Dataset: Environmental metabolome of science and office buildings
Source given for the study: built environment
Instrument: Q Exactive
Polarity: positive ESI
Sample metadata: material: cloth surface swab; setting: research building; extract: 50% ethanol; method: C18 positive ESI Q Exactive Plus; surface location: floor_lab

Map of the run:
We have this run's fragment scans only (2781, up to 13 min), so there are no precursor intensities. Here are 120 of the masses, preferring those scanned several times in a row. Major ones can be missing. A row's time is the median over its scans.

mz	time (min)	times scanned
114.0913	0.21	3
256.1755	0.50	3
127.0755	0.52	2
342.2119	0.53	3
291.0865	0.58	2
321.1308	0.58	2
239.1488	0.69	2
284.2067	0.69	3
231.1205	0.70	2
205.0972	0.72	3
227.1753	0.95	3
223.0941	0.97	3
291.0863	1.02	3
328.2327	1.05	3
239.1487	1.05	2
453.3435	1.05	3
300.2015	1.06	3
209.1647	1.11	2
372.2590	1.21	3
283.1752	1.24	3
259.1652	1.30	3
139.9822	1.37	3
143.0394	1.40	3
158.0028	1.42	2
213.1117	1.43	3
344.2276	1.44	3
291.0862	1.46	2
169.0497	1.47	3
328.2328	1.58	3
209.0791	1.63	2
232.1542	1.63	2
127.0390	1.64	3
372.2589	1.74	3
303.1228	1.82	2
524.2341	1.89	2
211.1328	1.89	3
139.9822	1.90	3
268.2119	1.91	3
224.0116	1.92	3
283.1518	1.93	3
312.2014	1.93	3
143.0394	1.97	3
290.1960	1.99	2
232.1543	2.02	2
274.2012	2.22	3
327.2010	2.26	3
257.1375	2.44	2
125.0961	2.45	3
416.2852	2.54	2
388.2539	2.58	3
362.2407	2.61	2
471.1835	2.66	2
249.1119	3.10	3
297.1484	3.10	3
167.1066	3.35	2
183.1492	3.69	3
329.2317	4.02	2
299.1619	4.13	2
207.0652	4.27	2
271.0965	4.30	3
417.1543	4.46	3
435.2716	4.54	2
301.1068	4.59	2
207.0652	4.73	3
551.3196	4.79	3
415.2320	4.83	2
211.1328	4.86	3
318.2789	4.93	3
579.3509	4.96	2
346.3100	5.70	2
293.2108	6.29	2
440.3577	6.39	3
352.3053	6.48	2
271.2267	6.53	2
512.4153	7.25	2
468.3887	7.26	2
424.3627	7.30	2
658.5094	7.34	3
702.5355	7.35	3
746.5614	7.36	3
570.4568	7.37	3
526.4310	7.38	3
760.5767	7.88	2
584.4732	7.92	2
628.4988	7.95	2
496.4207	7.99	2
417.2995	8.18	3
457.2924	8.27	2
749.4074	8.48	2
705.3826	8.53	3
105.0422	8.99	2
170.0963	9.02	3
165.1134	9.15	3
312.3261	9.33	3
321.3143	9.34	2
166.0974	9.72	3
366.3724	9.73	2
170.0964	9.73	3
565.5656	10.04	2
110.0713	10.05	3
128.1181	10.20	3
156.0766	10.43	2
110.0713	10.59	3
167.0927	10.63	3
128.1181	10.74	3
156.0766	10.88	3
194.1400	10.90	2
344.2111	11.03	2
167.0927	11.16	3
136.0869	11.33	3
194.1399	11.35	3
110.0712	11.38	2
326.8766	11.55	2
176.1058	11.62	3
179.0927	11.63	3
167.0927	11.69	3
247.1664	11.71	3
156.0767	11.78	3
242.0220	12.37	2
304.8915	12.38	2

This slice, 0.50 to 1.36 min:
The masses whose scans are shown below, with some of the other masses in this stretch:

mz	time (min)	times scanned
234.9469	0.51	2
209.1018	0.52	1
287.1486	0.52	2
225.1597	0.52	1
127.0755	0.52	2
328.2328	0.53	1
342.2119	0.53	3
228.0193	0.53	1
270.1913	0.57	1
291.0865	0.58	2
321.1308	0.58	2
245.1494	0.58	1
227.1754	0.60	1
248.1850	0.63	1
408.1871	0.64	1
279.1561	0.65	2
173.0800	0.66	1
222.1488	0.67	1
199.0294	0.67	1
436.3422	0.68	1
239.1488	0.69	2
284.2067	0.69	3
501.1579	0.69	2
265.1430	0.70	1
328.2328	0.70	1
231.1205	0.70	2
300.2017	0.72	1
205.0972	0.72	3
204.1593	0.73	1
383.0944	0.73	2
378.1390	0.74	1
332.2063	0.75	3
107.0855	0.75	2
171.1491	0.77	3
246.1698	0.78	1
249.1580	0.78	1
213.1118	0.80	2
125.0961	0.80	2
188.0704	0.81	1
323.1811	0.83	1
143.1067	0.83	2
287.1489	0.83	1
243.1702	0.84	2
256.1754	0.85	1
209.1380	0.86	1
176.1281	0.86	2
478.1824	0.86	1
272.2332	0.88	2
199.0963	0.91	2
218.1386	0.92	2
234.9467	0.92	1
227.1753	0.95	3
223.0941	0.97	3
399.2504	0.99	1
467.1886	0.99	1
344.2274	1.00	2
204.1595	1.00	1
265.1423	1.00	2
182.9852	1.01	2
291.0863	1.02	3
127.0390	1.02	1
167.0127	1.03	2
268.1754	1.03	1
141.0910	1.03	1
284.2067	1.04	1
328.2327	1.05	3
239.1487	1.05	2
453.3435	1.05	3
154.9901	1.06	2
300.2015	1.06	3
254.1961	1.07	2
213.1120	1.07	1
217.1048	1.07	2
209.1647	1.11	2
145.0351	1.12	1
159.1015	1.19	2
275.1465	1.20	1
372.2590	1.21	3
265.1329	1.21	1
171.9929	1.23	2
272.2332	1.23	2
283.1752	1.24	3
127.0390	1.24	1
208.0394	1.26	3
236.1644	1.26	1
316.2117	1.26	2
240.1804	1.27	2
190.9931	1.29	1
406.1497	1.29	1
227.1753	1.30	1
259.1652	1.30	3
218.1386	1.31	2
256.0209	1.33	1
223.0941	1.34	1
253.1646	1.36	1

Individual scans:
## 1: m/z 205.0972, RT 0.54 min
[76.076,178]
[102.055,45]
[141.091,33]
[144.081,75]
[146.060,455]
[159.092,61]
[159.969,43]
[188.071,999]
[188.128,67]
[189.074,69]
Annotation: Fragments: 188.071 C11H10NO2+, 159.092 C10H11N2+, 146.060 C9H8NO+, 144.081 C10H10N+. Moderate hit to Tryptophan, NC(Cc1c[nH]c2ccccc12)C(=O)O; C11H12N2O2 as [M+H]+. The formula is firmer than the structure. The spectrum does not separate it from O=C(O)CNCc1c[nH]c2ccccc12.

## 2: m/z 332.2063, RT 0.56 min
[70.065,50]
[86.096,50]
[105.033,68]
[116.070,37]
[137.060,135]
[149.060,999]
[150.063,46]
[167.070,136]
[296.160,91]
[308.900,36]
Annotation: Ion C16H30NO6+, likely [M+NH4]+ of C16H26O6; structure open. This scan alone may not settle the call. Estimated probability 0.70.

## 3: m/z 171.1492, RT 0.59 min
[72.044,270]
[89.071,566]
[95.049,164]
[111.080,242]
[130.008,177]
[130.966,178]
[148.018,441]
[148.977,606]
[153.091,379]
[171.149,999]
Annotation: Best ion formula, uncertain: C9H19N2O+. This scan alone may not settle the call. Some main peaks are unassigned, so the spectrum may be mixed.

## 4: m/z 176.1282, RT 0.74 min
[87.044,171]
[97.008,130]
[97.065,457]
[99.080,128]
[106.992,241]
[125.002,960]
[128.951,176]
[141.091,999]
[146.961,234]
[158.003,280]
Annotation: Ion C8H18NO3+, likely [M+NH4]+ of C8H14O3; structure open.

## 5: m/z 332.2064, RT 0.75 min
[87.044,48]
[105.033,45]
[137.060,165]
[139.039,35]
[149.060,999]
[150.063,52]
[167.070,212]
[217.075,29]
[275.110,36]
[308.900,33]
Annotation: Ion C16H30NO6+, likely [M+NH4]+ of C16H26O6; structure open. This scan alone may not settle the call. Estimated probability 0.72.

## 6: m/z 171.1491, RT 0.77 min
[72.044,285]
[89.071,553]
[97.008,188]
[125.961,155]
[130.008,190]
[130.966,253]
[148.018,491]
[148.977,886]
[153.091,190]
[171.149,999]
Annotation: Ion formula C9H19N2O+; adduct and structure open. This scan alone may not settle the call. Some main peaks are unassigned, so the spectrum may be mixed.

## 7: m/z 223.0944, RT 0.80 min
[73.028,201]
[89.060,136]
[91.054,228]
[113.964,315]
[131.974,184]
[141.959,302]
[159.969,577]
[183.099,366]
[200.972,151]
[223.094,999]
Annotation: Ion formula C10H16NaO4+; adduct and structure open. This ion alone may not settle the call.

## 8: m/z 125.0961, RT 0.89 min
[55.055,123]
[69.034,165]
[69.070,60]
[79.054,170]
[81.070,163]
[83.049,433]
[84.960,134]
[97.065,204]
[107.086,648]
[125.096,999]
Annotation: Peaks explained: 107.086 C8H11+, 83.049 C5H7O+. Ion formula C8H13O+; adduct and structure open. May be an in-source fragment. Estimated probability 1.00.

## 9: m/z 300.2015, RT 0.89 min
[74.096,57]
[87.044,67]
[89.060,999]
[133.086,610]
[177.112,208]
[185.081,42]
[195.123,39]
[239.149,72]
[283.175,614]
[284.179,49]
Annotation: Peaks explained: 283.175 C12H27O7+, 133.086 C6H13O3+, 89.060 C4H9O2+. C12H26O7, seen as [M+NH4]+; assigned to Hexaethylene glycol, OCCOCCOCCOCCOCCOCCO. Estimated probability 0.93. Likely class: Organooxygen compounds.
Structure candidates for C12H26O7 [M+NH4]+, most likely first: 0.93 Hexaethylene glycol, OCCOCCOCCOCCOCCOCCO; 0.07 not listed

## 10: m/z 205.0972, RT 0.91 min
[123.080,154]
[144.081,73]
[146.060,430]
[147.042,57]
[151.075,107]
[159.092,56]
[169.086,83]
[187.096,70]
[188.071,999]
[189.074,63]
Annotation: Losses: H3N (ammonia) to 188.071, CH2O2 (formic acid (or H2O + CO)) to 159.092. Diagnostic: 159.092 tryptophan immonium. Level 3: C11H12N2O2 | [M+H]+ | Tryptophan or isomer | NC(Cc1c[nH]c2ccccc12)C(=O)O The isomer O=C(O)CNCc1c[nH]c2ccccc12 fits about as well.

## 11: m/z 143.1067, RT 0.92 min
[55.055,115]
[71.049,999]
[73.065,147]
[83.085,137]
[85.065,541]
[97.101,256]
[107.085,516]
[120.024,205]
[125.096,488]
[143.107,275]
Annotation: Fragment formulas: 85.065 C5H9O+, 71.049 C4H7O+. Ion C8H15O2+, likely [M+H]+ of C8H14O2; structure open. Estimated probability 0.89.

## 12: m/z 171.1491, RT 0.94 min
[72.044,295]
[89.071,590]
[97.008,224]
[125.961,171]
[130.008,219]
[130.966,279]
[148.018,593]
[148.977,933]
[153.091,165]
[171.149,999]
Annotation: Best ion formula, uncertain: C9H19N2O+. This scan alone may not settle the call. Some main peaks are unassigned, so the spectrum may be mixed.

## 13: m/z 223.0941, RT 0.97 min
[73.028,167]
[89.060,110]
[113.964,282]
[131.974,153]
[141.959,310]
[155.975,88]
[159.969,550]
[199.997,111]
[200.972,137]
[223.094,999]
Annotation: Best ion formula, uncertain: C10H16NaO4+. This ion alone may not settle the call. Some main peaks are unassigned, so the spectrum may be mixed.

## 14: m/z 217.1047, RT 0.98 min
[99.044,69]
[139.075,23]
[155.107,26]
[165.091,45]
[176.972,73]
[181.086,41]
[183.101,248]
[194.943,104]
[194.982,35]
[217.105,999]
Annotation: Best ion formula, uncertain: C8H18NaO5+. The call may need more than this one scan.

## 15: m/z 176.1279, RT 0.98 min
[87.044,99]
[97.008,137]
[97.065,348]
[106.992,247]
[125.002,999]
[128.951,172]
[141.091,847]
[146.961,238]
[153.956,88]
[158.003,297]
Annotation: Assigned ions: 141.091 C8H13O2+, 97.065 C6H9O+, 87.044 C4H7O2+. Ion C8H18NO3+, likely [M+NH4]+ of C8H14O3; structure open. Some main peaks are unassigned, so the spectrum may be mixed.

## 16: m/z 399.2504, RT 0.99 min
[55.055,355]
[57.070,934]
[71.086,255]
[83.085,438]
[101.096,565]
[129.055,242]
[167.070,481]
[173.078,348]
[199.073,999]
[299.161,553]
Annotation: Fragment formulas: 299.161 C12H28O6P+, 199.073 C6H16O5P+, 167.070 C9H11O3+, 101.096 C6H13O+, 83.085 C6H11+, 57.070 C4H9+. [M+H]+ of C18H39O7P: Tri(butoxyethyl)phosphate, CCCCOCCOP(=O)(OCCOCCCC)OCCOCCCC, or an isomer much like it. Estimated probability 0.91.
Structure candidates for C18H39O7P [M+H]+, most likely first: 0.46 Tri(butoxyethyl)phosphate, CCCCOCCOP(=O)(OCCOCCCC)OCCOCCCC; 0.54 not listed

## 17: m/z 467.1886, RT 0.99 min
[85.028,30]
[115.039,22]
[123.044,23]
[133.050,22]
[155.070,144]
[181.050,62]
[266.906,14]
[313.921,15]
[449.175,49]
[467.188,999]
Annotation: Ion C21H32NaO10+, likely [M+Na]+ of C21H32O10; structure open. This ion alone may not settle the call. Estimated probability 0.83.

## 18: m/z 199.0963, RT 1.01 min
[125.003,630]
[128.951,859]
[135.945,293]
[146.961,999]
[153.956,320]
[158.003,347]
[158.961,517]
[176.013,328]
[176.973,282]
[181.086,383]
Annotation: Ion C10H15O4+, likely [M+H]+ of C10H14O4; structure open. Some main peaks are unassigned, so the spectrum may be mixed.

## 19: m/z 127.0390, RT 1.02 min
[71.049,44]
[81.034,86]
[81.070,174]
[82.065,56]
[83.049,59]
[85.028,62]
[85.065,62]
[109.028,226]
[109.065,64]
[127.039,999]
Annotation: Peaks explained: 109.028 C6H5O2+, 85.028 C4H5O2+, 83.049 C5H7O+, 81.034 C5H5O+, 71.049 C4H7O+. Ion formula C6H7O3+; adduct and structure open. Estimated probability 1.00.

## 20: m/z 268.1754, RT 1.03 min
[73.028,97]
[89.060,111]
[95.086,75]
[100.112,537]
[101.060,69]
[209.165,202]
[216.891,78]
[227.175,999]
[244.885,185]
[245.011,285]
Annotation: Best ion formula, uncertain: C11H26NO6+. This scan alone may not settle the call. Some main peaks are unassigned, so the spectrum may be mixed.

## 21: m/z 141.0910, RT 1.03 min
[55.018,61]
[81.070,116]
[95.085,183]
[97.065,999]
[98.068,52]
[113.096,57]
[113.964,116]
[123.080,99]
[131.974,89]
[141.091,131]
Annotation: Assigned product ions: 97.065 C6H9O+, 95.085 C7H11+, 81.070 C6H9+. Ion formula C8H13O2+; adduct and structure open. Estimated probability 1.00.
Structure candidates for C8H12O2 [M+H]+, most likely first: 0.23 ethenyl hex-2-enoate, C=COC(=O)C=CCCC; 0.07 6-ethenoxyhex-1-en-3-one, C=COCCCC(=O)C=C; 0.05 CCCC=CC(=O)CC=O (in silico); 0.04 5-oxooct-6-enal, CC=CC(=O)CCCC=O; 0.04 ethenyl 4-methylpent-2-enoate, C=COC(=O)C=CC(C)C; 0.57 not listed

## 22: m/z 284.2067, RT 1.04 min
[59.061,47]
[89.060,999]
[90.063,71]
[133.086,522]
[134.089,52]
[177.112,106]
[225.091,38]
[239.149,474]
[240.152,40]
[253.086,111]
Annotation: Peaks explained: 239.149 C10H23O6+, 133.086 C6H13O3+, 89.060 C4H9O2+. [M+NH4]+ of C12H26O6; best candidate, uncertain: 3,6,9,12,15-Pentaoxaheptadecan-1-ol, CCOCCOCCOCCOCCOCCO. Estimated probability 0.53.
Structure candidates for C12H26O6 [M+NH4]+, most likely first: 0.53 3,6,9,12,15-Pentaoxaheptadecan-1-ol, CCOCCOCCOCCOCCOCCO; 0.47 not listed

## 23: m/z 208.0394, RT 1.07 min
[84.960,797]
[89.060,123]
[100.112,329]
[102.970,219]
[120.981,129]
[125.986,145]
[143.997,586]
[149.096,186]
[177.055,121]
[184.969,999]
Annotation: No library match. Formula: undetermined. Small ions: 89.060 C4H9O2+.

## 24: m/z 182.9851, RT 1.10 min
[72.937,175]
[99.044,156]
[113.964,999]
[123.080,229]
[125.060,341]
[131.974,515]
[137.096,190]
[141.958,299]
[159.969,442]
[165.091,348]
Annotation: Likely iron adduct ion: FeC5H7N2O2+. Estimated probability 0.93.

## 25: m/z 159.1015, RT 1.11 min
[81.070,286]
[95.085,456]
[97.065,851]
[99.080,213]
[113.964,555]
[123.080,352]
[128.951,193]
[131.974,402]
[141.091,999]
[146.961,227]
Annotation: Peaks explained: 141.091 C8H13O2+, 97.065 C6H9O+, 95.085 C7H11+. Ion C8H15O3+, likely [M+H]+ of C8H14O3; structure open. Estimated probability 0.96.

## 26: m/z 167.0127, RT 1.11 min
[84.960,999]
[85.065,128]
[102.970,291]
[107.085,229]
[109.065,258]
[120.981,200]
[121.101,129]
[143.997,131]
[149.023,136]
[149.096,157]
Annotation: Reads as inorganic or metal-containing ion. This scan alone may not settle the call. Estimated probability 0.78.

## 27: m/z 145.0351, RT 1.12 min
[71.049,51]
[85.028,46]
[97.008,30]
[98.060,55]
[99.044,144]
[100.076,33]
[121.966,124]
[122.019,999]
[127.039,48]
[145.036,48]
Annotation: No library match. Formula: undetermined. Small ions: 99.044 C5H7O2+, 71.049 C4H7O+.

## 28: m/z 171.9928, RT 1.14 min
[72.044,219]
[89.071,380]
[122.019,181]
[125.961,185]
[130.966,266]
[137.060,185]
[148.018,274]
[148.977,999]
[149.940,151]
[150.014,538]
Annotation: Likely iron adduct ion: FeC4H8N2O2+. This scan alone may not settle the call. Estimated probability 0.92.

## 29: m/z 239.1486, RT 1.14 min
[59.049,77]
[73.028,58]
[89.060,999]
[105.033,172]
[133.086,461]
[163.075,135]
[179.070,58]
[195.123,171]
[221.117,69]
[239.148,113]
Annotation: Ion C10H23O6+, likely [M+H]+ of C10H22O6; structure open. Estimated probability 0.94.

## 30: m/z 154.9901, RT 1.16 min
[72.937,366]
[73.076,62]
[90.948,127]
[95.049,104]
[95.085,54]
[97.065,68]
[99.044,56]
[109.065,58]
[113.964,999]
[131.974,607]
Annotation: Reads as inorganic or metal-containing ion. Estimated probability 0.80.

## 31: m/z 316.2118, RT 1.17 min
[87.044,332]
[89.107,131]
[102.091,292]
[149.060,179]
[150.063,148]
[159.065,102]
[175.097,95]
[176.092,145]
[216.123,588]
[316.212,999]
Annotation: Assigned product ions: 216.123 C10H18NO4+, 176.092 C7H14NO4+, 159.065 C7H11O4+, 149.060 C9H9O2+, 102.091 C5H12NO+, 87.044 C4H7O2+. Ion C16H30NO5+, likely [M+H]+ of C16H29NO5; structure open. Estimated probability 0.96.
Structure candidates for C16H29NO5 [M+H]+, most likely first: 0.49 COC(=O)CCC(=O)OCCN1C(C)(C)CC(O)CC1(C)C; 0.06 C=C(CC(=O)OC)OOCCN1C(C)(C)CC(O)CC1(C)C; 0.03 COC(=O)CCC(=O)OCCN1C(C)(C)CCC(O)C1(C)C; 0.42 not listed

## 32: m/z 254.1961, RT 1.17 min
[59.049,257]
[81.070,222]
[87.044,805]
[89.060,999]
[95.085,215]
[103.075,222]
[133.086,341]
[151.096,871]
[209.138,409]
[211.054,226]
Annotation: Assigned ions: 209.138 C9H21O5+, 151.096 C6H15O4+, 89.060 C4H9O2+, 87.044 C4H7O2+. Ion C11H28NO5+, likely [M+NH4]+ of C11H24O5; structure open. Estimated probability 0.76.

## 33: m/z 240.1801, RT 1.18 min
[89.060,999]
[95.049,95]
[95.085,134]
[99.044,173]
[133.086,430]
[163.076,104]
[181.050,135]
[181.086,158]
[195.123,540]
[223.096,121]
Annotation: Ion C10H26NO5+, likely [M+NH4]+ of C10H22O5; structure open. This scan alone may not settle the call. Estimated probability 0.81.

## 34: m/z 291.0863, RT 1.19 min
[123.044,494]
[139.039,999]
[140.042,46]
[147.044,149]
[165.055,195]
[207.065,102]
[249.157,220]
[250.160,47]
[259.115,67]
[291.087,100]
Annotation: Assigned product ions: 139.039 C7H7O3+, 123.044 C7H7O2+. Level 2: epicatechin | C15H14O6 | [M+H]+ | Oc1cc(O)c2c(c1)OC(c1ccc(O)c(O)c1)C(O)C2 The isomer 3`,4,4`,5,7-Pentahydroxyflavan (Oc1cc(O)c2c(c1)OC(c1ccc(O)c(O)c1)CC2O) fits about as well.

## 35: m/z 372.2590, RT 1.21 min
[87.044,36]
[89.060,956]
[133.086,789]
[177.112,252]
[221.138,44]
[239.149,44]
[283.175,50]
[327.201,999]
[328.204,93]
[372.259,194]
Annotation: Assigned product ions: 327.201 C14H31O8+, 283.175 C12H27O7+, 239.149 C10H23O6+, 177.112 C8H17O4+, 133.086 C6H13O3+, 89.060 C4H9O2+. Ion C16H38NO8+, likely [M+NH4]+ of C16H34O8; structure open. Estimated probability 0.95. Likely class: Organooxygen compounds.
Structure candidates for C16H34O8 [M+NH4]+, most likely first: 0.20 CCOCCOCCOCCOCCOCCOCCOCCO; 0.80 not listed

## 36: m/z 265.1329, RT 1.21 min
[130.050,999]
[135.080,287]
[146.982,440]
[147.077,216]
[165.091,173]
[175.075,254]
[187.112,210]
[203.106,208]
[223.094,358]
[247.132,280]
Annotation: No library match. Formula: undetermined. Small ions: 135.080 C9H11O+, 130.050 C5H8NO3+.

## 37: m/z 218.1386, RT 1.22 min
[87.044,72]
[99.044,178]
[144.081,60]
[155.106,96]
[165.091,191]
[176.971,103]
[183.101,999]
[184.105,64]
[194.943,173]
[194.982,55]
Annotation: Peaks explained: 183.101 C10H15O3+, 165.091 C10H13O2+. Ion formula C10H20NO4+; adduct and structure open. Estimated probability 1.00.

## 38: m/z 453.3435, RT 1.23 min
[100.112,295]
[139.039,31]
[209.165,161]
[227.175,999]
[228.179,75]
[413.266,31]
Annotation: Assigned product ions: 227.175 C12H23N2O2+, 209.165 C12H21N2O+, 100.112 C6H14N+. Ion formula C24H45N4O4+; adduct and structure open. Estimated probability 0.91.

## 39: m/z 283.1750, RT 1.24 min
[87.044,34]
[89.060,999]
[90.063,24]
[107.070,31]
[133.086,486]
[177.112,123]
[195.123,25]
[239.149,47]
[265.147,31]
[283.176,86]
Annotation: Assigned ions: 133.086 C6H13O3+, 89.060 C4H9O2+. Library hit: Hexaethylene glycol; C12H26O7; [M+H]+; OCCOCCOCCOCCOCCOCCO. A positional isomer or stereoisomer could give the same spectrum.

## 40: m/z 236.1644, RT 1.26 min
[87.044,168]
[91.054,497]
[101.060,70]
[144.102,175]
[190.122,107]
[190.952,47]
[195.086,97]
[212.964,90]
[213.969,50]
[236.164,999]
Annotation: Fragment formulas: 190.122 C12H16NO+, 144.102 C7H14NO2+, 91.054 C7H7+, 87.044 C4H7O2+. Ion formula C14H22NO2+; adduct and structure open. Estimated probability 0.93.

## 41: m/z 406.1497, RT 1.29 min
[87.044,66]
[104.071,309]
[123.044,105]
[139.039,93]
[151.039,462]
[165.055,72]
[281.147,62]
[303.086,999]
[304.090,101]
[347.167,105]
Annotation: Assigned ions: 303.086 C16H15O6+, 165.055 C9H9O3+, 151.039 C8H7O3+, 139.039 C7H7O3+, 123.044 C7H7O2+, 104.071 C4H10NO2+. Ion C20H24NO8+, likely [M+H]+ of C20H23NO8; structure open. Estimated probability 0.95.
Structure candidates for C20H23NO8 [M+H]+, most likely first: 0.20 O=C(O)CCCNCc1c(O)cc(O)c2c1OC(c1ccc(O)c(O)c1)C(O)C2 (in silico); 0.80 not listed

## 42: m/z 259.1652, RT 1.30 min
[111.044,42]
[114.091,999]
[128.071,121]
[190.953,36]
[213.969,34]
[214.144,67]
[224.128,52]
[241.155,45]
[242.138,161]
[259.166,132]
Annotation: Ion C12H23N2O4+, likely [M+H]+ of C12H22N2O4; structure open. Estimated probability 0.89.

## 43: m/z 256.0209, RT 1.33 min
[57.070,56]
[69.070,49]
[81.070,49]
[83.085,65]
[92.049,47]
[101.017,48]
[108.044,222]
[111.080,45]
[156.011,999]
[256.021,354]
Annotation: Assigned ions: 156.011 C6H6NO2S+, 108.044 C6H6NO+, 101.017 C3H5N2S+, 92.049 C6H6N+, 81.070 C6H9+. C9H9N3O2S2, seen as [M+H]+; assigned to Sulfathiazole, Nc1ccc(S(=O)(=O)Nc2nccs2)cc1. Estimated probability 0.99.
Structure candidates for C9H9N3O2S2 [M+H]+, most likely first: 0.99 Sulfathiazole, Nc1ccc(S(=O)(=O)Nc2nccs2)cc1; 0.01 not listed

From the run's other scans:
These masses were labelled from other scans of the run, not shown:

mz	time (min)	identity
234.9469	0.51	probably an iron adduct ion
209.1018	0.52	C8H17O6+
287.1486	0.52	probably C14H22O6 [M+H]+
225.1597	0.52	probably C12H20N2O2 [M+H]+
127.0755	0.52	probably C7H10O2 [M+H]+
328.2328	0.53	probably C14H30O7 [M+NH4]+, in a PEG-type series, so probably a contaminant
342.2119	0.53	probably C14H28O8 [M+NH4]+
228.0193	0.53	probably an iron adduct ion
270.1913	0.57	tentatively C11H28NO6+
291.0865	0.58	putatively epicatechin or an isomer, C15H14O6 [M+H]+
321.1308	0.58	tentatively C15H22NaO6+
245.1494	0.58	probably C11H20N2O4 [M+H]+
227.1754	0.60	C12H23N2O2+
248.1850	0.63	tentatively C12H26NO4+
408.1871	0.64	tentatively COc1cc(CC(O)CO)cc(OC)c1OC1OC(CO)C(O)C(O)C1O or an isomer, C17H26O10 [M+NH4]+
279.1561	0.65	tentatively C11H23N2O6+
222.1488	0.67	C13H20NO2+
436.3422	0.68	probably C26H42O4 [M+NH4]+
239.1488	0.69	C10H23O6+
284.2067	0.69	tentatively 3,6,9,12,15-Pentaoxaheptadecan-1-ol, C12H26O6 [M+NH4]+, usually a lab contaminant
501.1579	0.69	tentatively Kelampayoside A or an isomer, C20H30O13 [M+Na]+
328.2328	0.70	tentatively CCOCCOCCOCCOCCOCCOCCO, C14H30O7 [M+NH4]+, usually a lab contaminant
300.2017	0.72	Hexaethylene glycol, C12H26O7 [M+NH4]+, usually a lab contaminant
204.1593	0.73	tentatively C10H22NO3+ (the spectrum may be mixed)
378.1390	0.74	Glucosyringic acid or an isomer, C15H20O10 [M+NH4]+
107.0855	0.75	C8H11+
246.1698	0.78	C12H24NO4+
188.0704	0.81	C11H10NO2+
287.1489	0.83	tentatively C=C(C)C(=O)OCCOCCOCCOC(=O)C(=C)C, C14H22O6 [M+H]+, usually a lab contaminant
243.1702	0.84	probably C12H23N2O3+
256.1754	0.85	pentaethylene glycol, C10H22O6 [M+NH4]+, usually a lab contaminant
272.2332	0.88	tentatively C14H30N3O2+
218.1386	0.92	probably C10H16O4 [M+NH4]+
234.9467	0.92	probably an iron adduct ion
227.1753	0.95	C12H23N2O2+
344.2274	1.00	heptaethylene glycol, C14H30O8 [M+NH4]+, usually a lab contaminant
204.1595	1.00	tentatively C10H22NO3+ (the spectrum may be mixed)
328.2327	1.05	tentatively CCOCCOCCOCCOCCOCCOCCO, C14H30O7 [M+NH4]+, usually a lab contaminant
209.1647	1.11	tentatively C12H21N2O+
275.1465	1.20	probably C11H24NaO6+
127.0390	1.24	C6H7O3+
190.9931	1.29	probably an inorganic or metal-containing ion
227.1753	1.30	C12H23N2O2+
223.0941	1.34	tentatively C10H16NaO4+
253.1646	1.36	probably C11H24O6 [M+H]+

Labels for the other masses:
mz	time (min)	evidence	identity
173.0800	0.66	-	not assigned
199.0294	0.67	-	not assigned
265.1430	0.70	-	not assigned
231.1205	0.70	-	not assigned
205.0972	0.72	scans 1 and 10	tentatively Tryptophan or an isomer, C11H12N2O2 [M+H]+
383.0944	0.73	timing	probably [M+Na]+ of the molecule that gives 378.1390 (Glucosyringic acid or an isomer)
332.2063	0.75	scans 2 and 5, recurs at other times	probably C16H26O6 [M+NH4]+ (perhaps background, or a peak's tail)
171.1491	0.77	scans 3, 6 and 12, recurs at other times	tentatively C9H19N2O+ (the spectrum may be mixed) (perhaps background, or a peak's tail)
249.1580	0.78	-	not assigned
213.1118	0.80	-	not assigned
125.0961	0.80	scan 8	C8H13O+
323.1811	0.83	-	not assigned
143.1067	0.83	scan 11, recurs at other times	probably C8H14O2 [M+H]+ (perhaps background, or a peak's tail)
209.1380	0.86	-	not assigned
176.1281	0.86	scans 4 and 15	probably C8H14O3 [M+NH4]+
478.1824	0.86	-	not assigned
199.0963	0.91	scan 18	probably C10H14O4 [M+H]+ (the spectrum may be mixed)
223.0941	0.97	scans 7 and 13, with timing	probably [M+Na]+ of the molecule that gives 218.1386 (C10H16O4)
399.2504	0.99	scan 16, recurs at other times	Tri(butoxyethyl)phosphate or an isomer, C18H39O7P [M+H]+, usually a lab contaminant (perhaps background, or a peak's tail)
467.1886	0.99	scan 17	probably C21H32O10 [M+Na]+
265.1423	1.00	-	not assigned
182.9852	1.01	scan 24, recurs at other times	probably an iron adduct ion (perhaps background, or a peak's tail)
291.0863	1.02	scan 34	putatively epicatechin or an isomer, C15H14O6 [M+H]+
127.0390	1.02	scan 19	C6H7O3+
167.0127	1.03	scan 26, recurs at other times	probably an inorganic or metal-containing ion (perhaps background, or a peak's tail)
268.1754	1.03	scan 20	tentatively C11H26NO6+ (the spectrum may be mixed)
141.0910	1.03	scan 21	C8H13O2+
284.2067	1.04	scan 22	tentatively 3,6,9,12,15-Pentaoxaheptadecan-1-ol, C12H26O6 [M+NH4]+, usually a lab contaminant
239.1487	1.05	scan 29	probably C10H22O6 [M+H]+
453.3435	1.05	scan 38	C24H45N4O4+
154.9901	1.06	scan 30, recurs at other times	probably an inorganic or metal-containing ion (perhaps background, or a peak's tail)
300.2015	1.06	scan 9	Hexaethylene glycol, C12H26O7 [M+NH4]+, usually a lab contaminant
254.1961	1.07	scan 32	probably C11H24O5 [M+NH4]+
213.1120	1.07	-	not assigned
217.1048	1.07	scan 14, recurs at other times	tentatively C8H18NaO5+ (perhaps background, or a peak's tail)
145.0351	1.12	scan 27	not assigned
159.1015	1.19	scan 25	probably C8H14O3 [M+H]+
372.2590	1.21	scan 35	probably C16H34O8 [M+NH4]+, in a PEG-type series, so probably a contaminant
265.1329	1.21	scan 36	not assigned
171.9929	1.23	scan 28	probably an iron adduct ion
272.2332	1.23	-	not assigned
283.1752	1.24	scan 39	putatively Hexaethylene glycol, C12H26O7 [M+H]+, usually a lab contaminant
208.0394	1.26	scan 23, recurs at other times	not assigned (perhaps background, or a peak's tail)
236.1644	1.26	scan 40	C14H22NO2+
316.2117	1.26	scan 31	probably C16H29NO5 [M+H]+
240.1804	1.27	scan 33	probably C10H22O5 [M+NH4]+, in a PEG-type series, so probably a contaminant
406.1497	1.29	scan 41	probably C20H23NO8 [M+H]+
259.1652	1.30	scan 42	probably C12H22N2O4 [M+H]+
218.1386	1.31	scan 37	C10H20NO4+
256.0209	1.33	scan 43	Sulfathiazole, C9H9N3O2S2 [M+H]+, often an added standard

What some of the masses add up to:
- At 0.74 min, 2 masses probably come from one molecule, Glucosyringic acid or an isomer (C15H20O10): 378.1390 [M+NH4]+ and 383.0944 [M+Na]+.
- At 0.92 min, 2 masses probably come from one molecule, C10H16O4: 218.1386 [M+NH4]+ and 223.0941 [M+Na]+.